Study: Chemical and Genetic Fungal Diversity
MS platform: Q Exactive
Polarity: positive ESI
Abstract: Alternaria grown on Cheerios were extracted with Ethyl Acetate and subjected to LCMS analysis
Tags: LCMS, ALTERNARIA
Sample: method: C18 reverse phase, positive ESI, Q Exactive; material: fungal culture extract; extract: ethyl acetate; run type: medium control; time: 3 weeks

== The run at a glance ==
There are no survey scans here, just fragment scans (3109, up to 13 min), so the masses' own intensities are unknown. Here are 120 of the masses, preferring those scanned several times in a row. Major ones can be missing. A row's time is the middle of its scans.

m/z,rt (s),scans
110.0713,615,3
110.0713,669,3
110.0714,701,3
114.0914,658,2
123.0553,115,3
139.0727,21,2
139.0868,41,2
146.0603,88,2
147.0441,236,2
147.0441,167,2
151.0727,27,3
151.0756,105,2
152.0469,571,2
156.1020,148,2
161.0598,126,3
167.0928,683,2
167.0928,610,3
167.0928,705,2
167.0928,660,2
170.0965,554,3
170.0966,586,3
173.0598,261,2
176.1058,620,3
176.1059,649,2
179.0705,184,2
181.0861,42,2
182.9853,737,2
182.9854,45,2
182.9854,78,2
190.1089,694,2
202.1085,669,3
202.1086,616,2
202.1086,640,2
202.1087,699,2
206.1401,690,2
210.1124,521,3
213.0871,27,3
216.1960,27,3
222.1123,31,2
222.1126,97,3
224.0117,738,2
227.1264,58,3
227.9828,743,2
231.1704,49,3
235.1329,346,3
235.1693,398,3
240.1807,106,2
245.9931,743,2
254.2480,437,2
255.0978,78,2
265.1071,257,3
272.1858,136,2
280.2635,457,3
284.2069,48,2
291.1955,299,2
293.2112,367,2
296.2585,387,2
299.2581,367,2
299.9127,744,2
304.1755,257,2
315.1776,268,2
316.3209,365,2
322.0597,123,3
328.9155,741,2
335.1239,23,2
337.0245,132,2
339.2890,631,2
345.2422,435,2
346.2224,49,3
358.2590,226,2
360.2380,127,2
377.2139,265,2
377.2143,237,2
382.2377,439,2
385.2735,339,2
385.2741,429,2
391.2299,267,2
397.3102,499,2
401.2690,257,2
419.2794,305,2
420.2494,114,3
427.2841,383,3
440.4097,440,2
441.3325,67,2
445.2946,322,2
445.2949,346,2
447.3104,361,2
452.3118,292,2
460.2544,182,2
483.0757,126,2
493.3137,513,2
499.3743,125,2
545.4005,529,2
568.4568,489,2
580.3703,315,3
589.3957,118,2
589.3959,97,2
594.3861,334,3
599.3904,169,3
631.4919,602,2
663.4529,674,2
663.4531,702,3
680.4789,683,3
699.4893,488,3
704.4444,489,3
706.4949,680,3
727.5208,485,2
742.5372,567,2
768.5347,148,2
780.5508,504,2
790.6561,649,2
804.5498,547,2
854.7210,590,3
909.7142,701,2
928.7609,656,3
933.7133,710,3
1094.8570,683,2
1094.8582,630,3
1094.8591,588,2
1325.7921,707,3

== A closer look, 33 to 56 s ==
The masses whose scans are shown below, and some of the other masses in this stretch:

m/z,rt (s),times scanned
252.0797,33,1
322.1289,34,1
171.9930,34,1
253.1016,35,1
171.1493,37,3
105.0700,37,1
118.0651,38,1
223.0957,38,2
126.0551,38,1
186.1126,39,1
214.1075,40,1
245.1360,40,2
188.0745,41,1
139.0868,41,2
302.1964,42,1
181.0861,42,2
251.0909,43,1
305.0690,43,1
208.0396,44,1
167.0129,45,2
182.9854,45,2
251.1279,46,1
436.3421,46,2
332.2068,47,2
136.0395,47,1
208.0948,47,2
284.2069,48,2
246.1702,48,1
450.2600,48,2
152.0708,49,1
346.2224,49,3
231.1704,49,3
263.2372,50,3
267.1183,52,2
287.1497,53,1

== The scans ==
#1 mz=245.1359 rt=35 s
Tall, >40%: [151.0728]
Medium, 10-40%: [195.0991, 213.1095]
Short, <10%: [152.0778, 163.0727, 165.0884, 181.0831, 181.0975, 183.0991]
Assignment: Best ion formula, uncertain: C8H17N6O3+. This scan alone may not settle the call. Estimated probability 0.69.
Assigned peaks:
- 213.1095 C7H13N6O2+ loss of CH4O
- 195.0991 C7H11N6O+
- 183.0991 C6H11N6O+ loss of C2H6O2
- 165.0884 C6H9N6+
Candidates for C8H16N6O3 [M+H]+, with the chance of each:
- COCNc1nc(NCO)nc(NCOC)n1: 25%
- COCN(COC)c1nc(N)nc(NCO)n1: 11%
- other: 64%

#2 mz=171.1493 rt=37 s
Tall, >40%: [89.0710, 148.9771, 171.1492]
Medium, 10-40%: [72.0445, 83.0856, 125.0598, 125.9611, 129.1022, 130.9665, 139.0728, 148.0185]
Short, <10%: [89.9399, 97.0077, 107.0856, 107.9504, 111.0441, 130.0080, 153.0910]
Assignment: Best ion formula, uncertain: C9H19N2O+.

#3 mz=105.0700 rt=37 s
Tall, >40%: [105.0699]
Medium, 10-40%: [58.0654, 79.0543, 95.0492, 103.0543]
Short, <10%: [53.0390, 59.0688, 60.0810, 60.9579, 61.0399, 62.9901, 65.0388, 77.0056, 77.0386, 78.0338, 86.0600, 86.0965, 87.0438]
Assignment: The ion is C8H9+.

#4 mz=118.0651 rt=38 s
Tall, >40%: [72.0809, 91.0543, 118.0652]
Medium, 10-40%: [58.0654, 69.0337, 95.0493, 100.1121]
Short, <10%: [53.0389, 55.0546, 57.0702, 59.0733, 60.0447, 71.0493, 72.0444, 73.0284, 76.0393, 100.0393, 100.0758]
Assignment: Best ion formula, uncertain: C8H8N+.

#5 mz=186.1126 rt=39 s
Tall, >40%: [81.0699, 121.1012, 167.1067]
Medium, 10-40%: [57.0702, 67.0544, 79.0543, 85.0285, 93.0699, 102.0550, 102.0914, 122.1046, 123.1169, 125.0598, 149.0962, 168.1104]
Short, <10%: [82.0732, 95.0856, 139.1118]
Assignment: Likely formula C9H15NO3 ([M+H]+, ion C9H16NO3+). This scan alone may not settle the call. Estimated probability 0.77.
Assigned peaks:
- 125.0598 C7H9O2+ loss of C2H7NO
- 102.0914 C5H12NO+ loss of C4H4O2
- 102.0550 C4H8NO2+ loss of C5H8O
- 95.0856 C7H11+ loss of C2H5NO3
- 93.0699 C7H9+ loss of C2H7NO3
- 85.0285 C4H5O2+ loss of C5H11NO
- 81.0699 C6H9+ loss of C3H7NO3
- 79.0543 C6H7+ loss of C3H9NO3
- 67.0544 C5H7+ loss of C4H9NO3
- 57.0702 C4H9+ loss of C5H7NO3
Candidates for C9H15NO3 [M+H]+, with the chance of each:
- CC(=O)CC(=O)NC(=O)CC(C)C (in silico): 6%
- 2-methyl-N-(3-oxobutanoyl)butanamide, CCC(C)C(=O)NC(=O)CC(C)=O: 5%
- N-(3-oxobutanoyl)pentanamide, CCCCC(=O)NC(=O)CC(C)=O: 4%
- other: 85%

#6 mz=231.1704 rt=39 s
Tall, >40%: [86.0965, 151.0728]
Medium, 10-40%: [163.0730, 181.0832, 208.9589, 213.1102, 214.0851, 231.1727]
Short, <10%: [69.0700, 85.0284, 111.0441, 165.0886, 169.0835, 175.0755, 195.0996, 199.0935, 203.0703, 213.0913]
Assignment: Likely formula C11H22N2O3 ([M+H]+, ion C11H23N2O3+).

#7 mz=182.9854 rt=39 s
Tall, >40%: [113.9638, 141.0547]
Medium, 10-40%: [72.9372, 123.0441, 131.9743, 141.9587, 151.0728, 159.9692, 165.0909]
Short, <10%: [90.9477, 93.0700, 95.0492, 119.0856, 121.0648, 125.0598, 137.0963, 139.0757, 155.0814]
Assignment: Likely iron adduct ion: FeC5H7N2O2+. Estimated probability 0.80.

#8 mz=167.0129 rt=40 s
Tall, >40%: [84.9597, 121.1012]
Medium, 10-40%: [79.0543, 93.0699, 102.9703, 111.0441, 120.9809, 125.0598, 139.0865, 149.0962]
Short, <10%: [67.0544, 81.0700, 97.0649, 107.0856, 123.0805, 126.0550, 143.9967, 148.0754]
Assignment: Likely calcium adduct ion: CaC5H7N2O2+. This scan alone may not settle the call. Estimated probability 0.87.

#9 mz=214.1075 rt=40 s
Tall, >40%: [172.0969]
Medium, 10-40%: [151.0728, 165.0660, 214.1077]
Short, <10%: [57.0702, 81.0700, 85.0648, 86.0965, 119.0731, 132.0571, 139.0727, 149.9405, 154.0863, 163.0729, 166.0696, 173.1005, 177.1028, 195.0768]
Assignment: Likely formula C10H15NO4 ([M+H]+, ion C10H16NO4+). Estimated probability 0.85.
Assigned peaks:
- 214.1077 precursor
- 172.0969 C8H14NO3+ loss of C2H2O
- 86.0965 C5H12N+ loss of C5H4O4
- 85.0648 C5H9O+ loss of C5H7NO3
- 57.0702 C4H9+ loss of C6H7NO4

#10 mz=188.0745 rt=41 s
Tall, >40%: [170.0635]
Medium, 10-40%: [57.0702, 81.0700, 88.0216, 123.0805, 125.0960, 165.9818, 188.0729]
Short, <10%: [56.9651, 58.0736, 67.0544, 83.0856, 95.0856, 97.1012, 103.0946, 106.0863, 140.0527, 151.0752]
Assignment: Likely formula C8H13NO2S ([M+H]+, ion C8H14NO2S+). This scan alone may not settle the call. Estimated probability 0.88.
Assigned peaks:
- 188.0729 precursor
- 170.0635 C8H12NOS+ loss of H2O
- 140.0527 C7H10NS+ loss of CH4O2
- 125.0960 C8H13O+ loss of HNOS
- 123.0805 C8H11O+ loss of H3NOS
- 106.0863 C4H12NO2+ loss of C4H2S
- 97.1012 C7H13+ loss of CHNO2S
- 95.0856 C7H11+ loss of CH3NO2S
- 88.0216 C3H6NS+ loss of C5H8O2
- 83.0856 C6H11+ loss of C2H3NO2S
- 81.0700 C6H9+ loss of C2H5NO2S
- 67.0544 C5H7+ loss of C3H7NO2S
- 57.0702 C4H9+ loss of C4H5NO2S

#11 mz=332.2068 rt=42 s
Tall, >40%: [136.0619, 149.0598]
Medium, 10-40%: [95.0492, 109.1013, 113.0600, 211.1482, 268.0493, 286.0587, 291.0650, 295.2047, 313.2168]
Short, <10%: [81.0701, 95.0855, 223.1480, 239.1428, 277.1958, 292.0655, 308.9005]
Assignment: Best ion formula, uncertain: C16H30NO6+. This scan alone may not settle the call.

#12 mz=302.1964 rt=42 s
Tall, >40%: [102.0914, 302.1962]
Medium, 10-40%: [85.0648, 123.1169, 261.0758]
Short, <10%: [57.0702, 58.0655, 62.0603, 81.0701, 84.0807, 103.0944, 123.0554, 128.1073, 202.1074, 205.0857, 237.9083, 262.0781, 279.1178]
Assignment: Tentatively CC1(C)CC(OC(=O)CCC(=O)O)CC(C)(C)N1CCO (C15H27NO5, [M+H]+). Estimated probability 0.62.
Assigned peaks:
- 302.1962 precursor
- 123.1169 C9H15+ loss of C6H13NO5
- 102.0914 C5H12NO+
- 85.0648 C5H9O+
- 81.0701 C6H9+
- 62.0603 C2H8NO+
Candidates for C15H27NO5 [M+H]+, with the chance of each:
- CC1(C)CC(OC(=O)CCC(=O)O)CC(C)(C)N1CCO: 62%
- CC1(C)CC(O)CC(C)(C)N1CCOC(=O)CCC(=O)O: 5%
- CCON1C(C)(C)CC(OC(=O)CCC(=O)O)CC1(C)C: 4%
- CC(O)N1C(C)(C)CC(OC(=O)CCC(=O)O)CC1(C)C: 3%
- other: 26%

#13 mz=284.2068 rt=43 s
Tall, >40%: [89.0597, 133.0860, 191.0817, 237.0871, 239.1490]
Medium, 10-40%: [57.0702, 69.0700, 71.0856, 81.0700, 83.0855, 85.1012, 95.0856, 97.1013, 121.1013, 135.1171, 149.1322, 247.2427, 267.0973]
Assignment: Likely formula C12H26O6 ([M+NH4]+, ion C12H30NO6+). This scan alone may not settle the call. Estimated probability 0.85.
Assigned peaks:
- 239.1490 C10H23O6+ loss of C2H7N
- 149.1322 C11H17+
- 135.1171 C10H15+
- 133.0860 C6H13O3+
- 121.1013 C9H13+
- 97.1013 C7H13+
- 95.0856 C7H11+
- 89.0597 C4H9O2+
- 85.1012 C6H13+
- 83.0855 C6H11+
- 81.0700 C6H9+
- 71.0856 C5H11+
- 69.0700 C5H9+
- 57.0702 C4H9+
Candidates for C12H26O6 [M+NH4]+, with the chance of each:
- 3,6,9,12,15-Pentaoxaheptadecan-1-ol, CCOCCOCCOCCOCCOCCO: 49%
- other: 51%

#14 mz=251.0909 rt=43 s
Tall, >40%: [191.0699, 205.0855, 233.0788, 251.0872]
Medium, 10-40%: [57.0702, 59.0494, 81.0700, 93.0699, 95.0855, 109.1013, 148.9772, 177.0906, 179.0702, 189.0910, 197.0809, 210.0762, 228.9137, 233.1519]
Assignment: Losses from the precursor: CH2O2 to 205.0855, C2H4O2 to 191.0699, C2H2O3 to 177.0906. By mass alone: 109.1013 C8H13+, 95.0855 C7H11+, 93.0699 C7H9+, 81.0700 C6H9+, 59.0494 C3H7O+, 57.0702 C4H9+.

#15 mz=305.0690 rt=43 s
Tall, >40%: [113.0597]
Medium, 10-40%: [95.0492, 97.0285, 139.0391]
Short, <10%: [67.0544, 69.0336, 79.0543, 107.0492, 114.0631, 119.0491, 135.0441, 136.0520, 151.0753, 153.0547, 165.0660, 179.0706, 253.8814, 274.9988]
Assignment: Best ion formula, uncertain: C12H17O7S+. This ion alone may not settle the call. Estimated probability 0.68.
Assigned peaks:
- 153.0547 C8H9O3+ loss of C4H8O4S
- 139.0391 C7H7O3+ loss of C5H10O4S
- 135.0441 C8H7O2+ loss of C4H10O5S
- 119.0491 C8H7O+ loss of C4H10O6S
- 113.0597 C6H9O2+ loss of C6H8O5S
- 107.0492 C7H7O+ loss of C5H10O6S
- 97.0285 C5H5O2+
- 95.0492 C6H7O+
- 79.0543 C6H7+
- 69.0336 C4H5O+

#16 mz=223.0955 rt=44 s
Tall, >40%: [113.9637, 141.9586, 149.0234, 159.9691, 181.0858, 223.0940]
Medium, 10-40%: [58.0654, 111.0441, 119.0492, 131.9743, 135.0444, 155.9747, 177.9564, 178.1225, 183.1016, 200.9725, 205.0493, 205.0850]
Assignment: Losses from the precursor: H2O to 205.0850, C2H2O to 181.0858. By mass alone: 111.0441 C6H7O2+, 58.0654 C3H8N+.

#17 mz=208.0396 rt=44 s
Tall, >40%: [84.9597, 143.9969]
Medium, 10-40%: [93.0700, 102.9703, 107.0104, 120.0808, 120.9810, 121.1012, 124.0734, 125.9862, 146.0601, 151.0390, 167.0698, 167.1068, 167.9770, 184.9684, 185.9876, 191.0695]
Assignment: No confident match or formula.

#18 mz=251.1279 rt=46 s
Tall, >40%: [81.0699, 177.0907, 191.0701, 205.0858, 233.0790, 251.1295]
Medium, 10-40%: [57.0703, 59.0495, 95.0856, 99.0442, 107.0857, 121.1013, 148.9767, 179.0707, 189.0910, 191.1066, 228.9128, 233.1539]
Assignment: Losses from the precursor: C2H6O to 205.0858, C2H4O2 to 191.1066. By mass alone: 121.1013 C9H13+, 107.0857 C8H11+, 99.0442 C5H7O2+, 95.0856 C7H11+, 81.0699 C6H9+, 59.0495 C3H7O+, 57.0703 C4H9+.

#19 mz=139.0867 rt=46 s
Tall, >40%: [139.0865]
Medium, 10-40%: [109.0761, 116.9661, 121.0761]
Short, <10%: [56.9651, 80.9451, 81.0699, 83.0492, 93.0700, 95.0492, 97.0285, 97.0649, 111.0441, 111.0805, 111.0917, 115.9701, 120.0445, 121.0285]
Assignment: The ion is C7H11N2O+. This scan alone may not settle the call.

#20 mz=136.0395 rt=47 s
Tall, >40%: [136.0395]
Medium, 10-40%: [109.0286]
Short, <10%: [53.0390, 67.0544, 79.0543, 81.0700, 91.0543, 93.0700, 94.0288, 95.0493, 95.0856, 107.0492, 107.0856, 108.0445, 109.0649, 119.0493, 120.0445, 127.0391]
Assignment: The ion is C7H6NO2+.

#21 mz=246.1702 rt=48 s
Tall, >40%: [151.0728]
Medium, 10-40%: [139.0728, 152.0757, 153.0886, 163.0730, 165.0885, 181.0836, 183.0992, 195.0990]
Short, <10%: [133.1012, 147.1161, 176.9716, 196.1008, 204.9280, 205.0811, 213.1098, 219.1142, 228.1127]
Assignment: Best ion formula, uncertain: C12H24NO4+. Some main peaks are unassigned, so the spectrum may be mixed.

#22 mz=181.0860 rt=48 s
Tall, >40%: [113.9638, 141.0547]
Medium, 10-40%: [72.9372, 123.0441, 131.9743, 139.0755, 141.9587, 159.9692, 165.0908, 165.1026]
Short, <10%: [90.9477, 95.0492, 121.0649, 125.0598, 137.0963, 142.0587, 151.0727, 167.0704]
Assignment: The ion is C10H13O3+. Some main peaks are unassigned, so the spectrum may be mixed.

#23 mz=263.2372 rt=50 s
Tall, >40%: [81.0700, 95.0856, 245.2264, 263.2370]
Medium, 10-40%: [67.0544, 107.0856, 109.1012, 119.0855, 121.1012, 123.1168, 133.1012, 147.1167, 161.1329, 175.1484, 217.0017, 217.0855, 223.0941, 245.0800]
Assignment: The ion is C18H31O+. Estimated probability 1.00. Class: Fatty Acyls.
Assigned peaks:
- 263.2370 precursor
- 245.2264 C18H29+ loss of H2O
- 175.1484 C13H19+ loss of C5H12O
- 161.1329 C12H17+ loss of C6H14O
- 147.1167 C11H15+ loss of C7H16O
- 133.1012 C10H13+ loss of C8H18O
- 123.1168 C9H15+ loss of C9H16O
- 121.1012 C9H13+ loss of C9H18O
- 119.0855 C9H11+ loss of C9H20O
- 109.1012 C8H13+ loss of C10H18O
- 107.0856 C8H11+ loss of C10H20O
- 95.0856 C7H11+ loss of C11H20O
- 81.0700 C6H9+ loss of C12H22O
- 67.0544 C5H7+ loss of C13H24O

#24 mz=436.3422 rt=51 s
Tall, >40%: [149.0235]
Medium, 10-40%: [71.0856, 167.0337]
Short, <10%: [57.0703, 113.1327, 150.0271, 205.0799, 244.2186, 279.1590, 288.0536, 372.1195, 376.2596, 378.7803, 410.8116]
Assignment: Likely formula C26H42O4 ([M+NH4]+, ion C26H46NO4+). Estimated probability 0.92.
Assigned peaks:
- 167.0337 C8H7O4+
- 149.0235 C8H5O3+
- 71.0856 C5H11+
- 57.0703 C4H9+
Candidates for C26H42O4 [M+NH4]+, with the chance of each:
- Dinonyl phthalate, CCCCCCCCCOC(=O)c1ccccc1C(=O)OCCCCCCCCC: 11%
- Octyl decyl phthalate, CCCCCCCCCCOC(=O)c1ccccc1C(=O)OCCCCCCCC: 5%
- 1-O-heptyl 2-O-undecyl benzene-1,2-dicarboxylate, CCCCCCCCCCCOC(=O)c1ccccc1C(=O)OCCCCCCC: 4%
- bis(2-ethylheptyl) benzene-1,2-dicarboxylate, CCCCCC(CC)COC(=O)c1ccccc1C(=O)OCC(CC)CCCCC: 3%
- other: 77%

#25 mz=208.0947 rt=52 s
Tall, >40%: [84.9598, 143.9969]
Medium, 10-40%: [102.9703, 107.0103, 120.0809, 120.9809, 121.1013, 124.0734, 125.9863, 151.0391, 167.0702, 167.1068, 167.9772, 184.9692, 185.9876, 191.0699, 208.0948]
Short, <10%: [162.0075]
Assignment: Best ion formula, uncertain: C9H15NNaO3+. This ion alone may not settle the call. Some main peaks are unassigned, so the spectrum may be mixed.

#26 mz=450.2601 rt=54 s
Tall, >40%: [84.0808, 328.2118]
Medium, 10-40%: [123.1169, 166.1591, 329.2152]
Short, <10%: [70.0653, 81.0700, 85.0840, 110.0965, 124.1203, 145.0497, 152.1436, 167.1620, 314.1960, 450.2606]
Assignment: Ranked ion formulas (unconfirmed): C23H36N3O6+ 0.68; C21H41NO7P+ 0.12. Top candidate: [M+H]+ of C23H35N3O6. Under C23H36N3O6+: fragment formulas: 328.2118 C17H30NO5+, 314.1960 C16H28NO5+, 166.1591 C11H20N+, 145.0497 C6H9O4+, 123.1169 C9H15+, 110.0965 C7H12N+, 84.0808 C5H10N+.

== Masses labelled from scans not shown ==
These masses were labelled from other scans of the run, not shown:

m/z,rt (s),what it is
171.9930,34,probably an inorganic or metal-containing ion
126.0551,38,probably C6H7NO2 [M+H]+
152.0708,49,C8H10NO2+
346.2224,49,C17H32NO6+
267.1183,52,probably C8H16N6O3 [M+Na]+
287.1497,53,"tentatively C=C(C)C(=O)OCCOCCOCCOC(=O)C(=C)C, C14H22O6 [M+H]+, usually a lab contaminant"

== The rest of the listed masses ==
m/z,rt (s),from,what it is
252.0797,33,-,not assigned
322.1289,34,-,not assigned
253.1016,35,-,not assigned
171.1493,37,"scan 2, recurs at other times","tentatively C9H19N2O+ (perhaps background, or a peak's tail)"
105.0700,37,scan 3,probably C8H9+
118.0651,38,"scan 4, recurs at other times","tentatively C8H8N+ (perhaps background, or a peak's tail)"
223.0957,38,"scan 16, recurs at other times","not assigned (perhaps background, or a peak's tail)"
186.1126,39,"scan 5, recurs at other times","probably C9H15NO3 [M+H]+ (perhaps background, or a peak's tail)"
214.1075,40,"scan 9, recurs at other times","probably C10H15NO4 [M+H]+ (perhaps background, or a peak's tail)"
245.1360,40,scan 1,tentatively C8H17N6O3+
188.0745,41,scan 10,probably C8H13NO2S [M+H]+
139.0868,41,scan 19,probably C7H11N2O+
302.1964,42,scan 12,"tentatively CC1(C)CC(OC(=O)CCC(=O)O)CC(C)(C)N1CCO, C15H27NO5 [M+H]+, usually a lab contaminant"
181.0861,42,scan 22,probably C10H13O3+ (the spectrum may be mixed)
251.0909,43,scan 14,not assigned
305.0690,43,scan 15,tentatively C12H17O7S+
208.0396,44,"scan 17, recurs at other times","not assigned (perhaps background, or a peak's tail)"
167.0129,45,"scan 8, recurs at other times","probably a calcium adduct ion (perhaps background, or a peak's tail)"
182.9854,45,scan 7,probably an iron adduct ion
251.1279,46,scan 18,not assigned
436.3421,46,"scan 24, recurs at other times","probably C26H42O4 [M+NH4]+ (perhaps background, or a peak's tail)"
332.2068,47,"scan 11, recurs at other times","tentatively C16H30NO6+ (perhaps background, or a peak's tail)"
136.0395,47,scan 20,probably C7H6NO2+
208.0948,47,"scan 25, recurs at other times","tentatively C9H15NNaO3+ (the spectrum may be mixed) (perhaps background, or a peak's tail)"
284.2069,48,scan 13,probably C12H26O6 [M+NH4]+
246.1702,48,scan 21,tentatively C12H24NO4+ (the spectrum may be mixed)
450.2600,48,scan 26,not assigned
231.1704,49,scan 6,probably C11H22N2O3 [M+H]+
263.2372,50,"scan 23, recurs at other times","C18H31O+ (perhaps background, or a peak's tail)"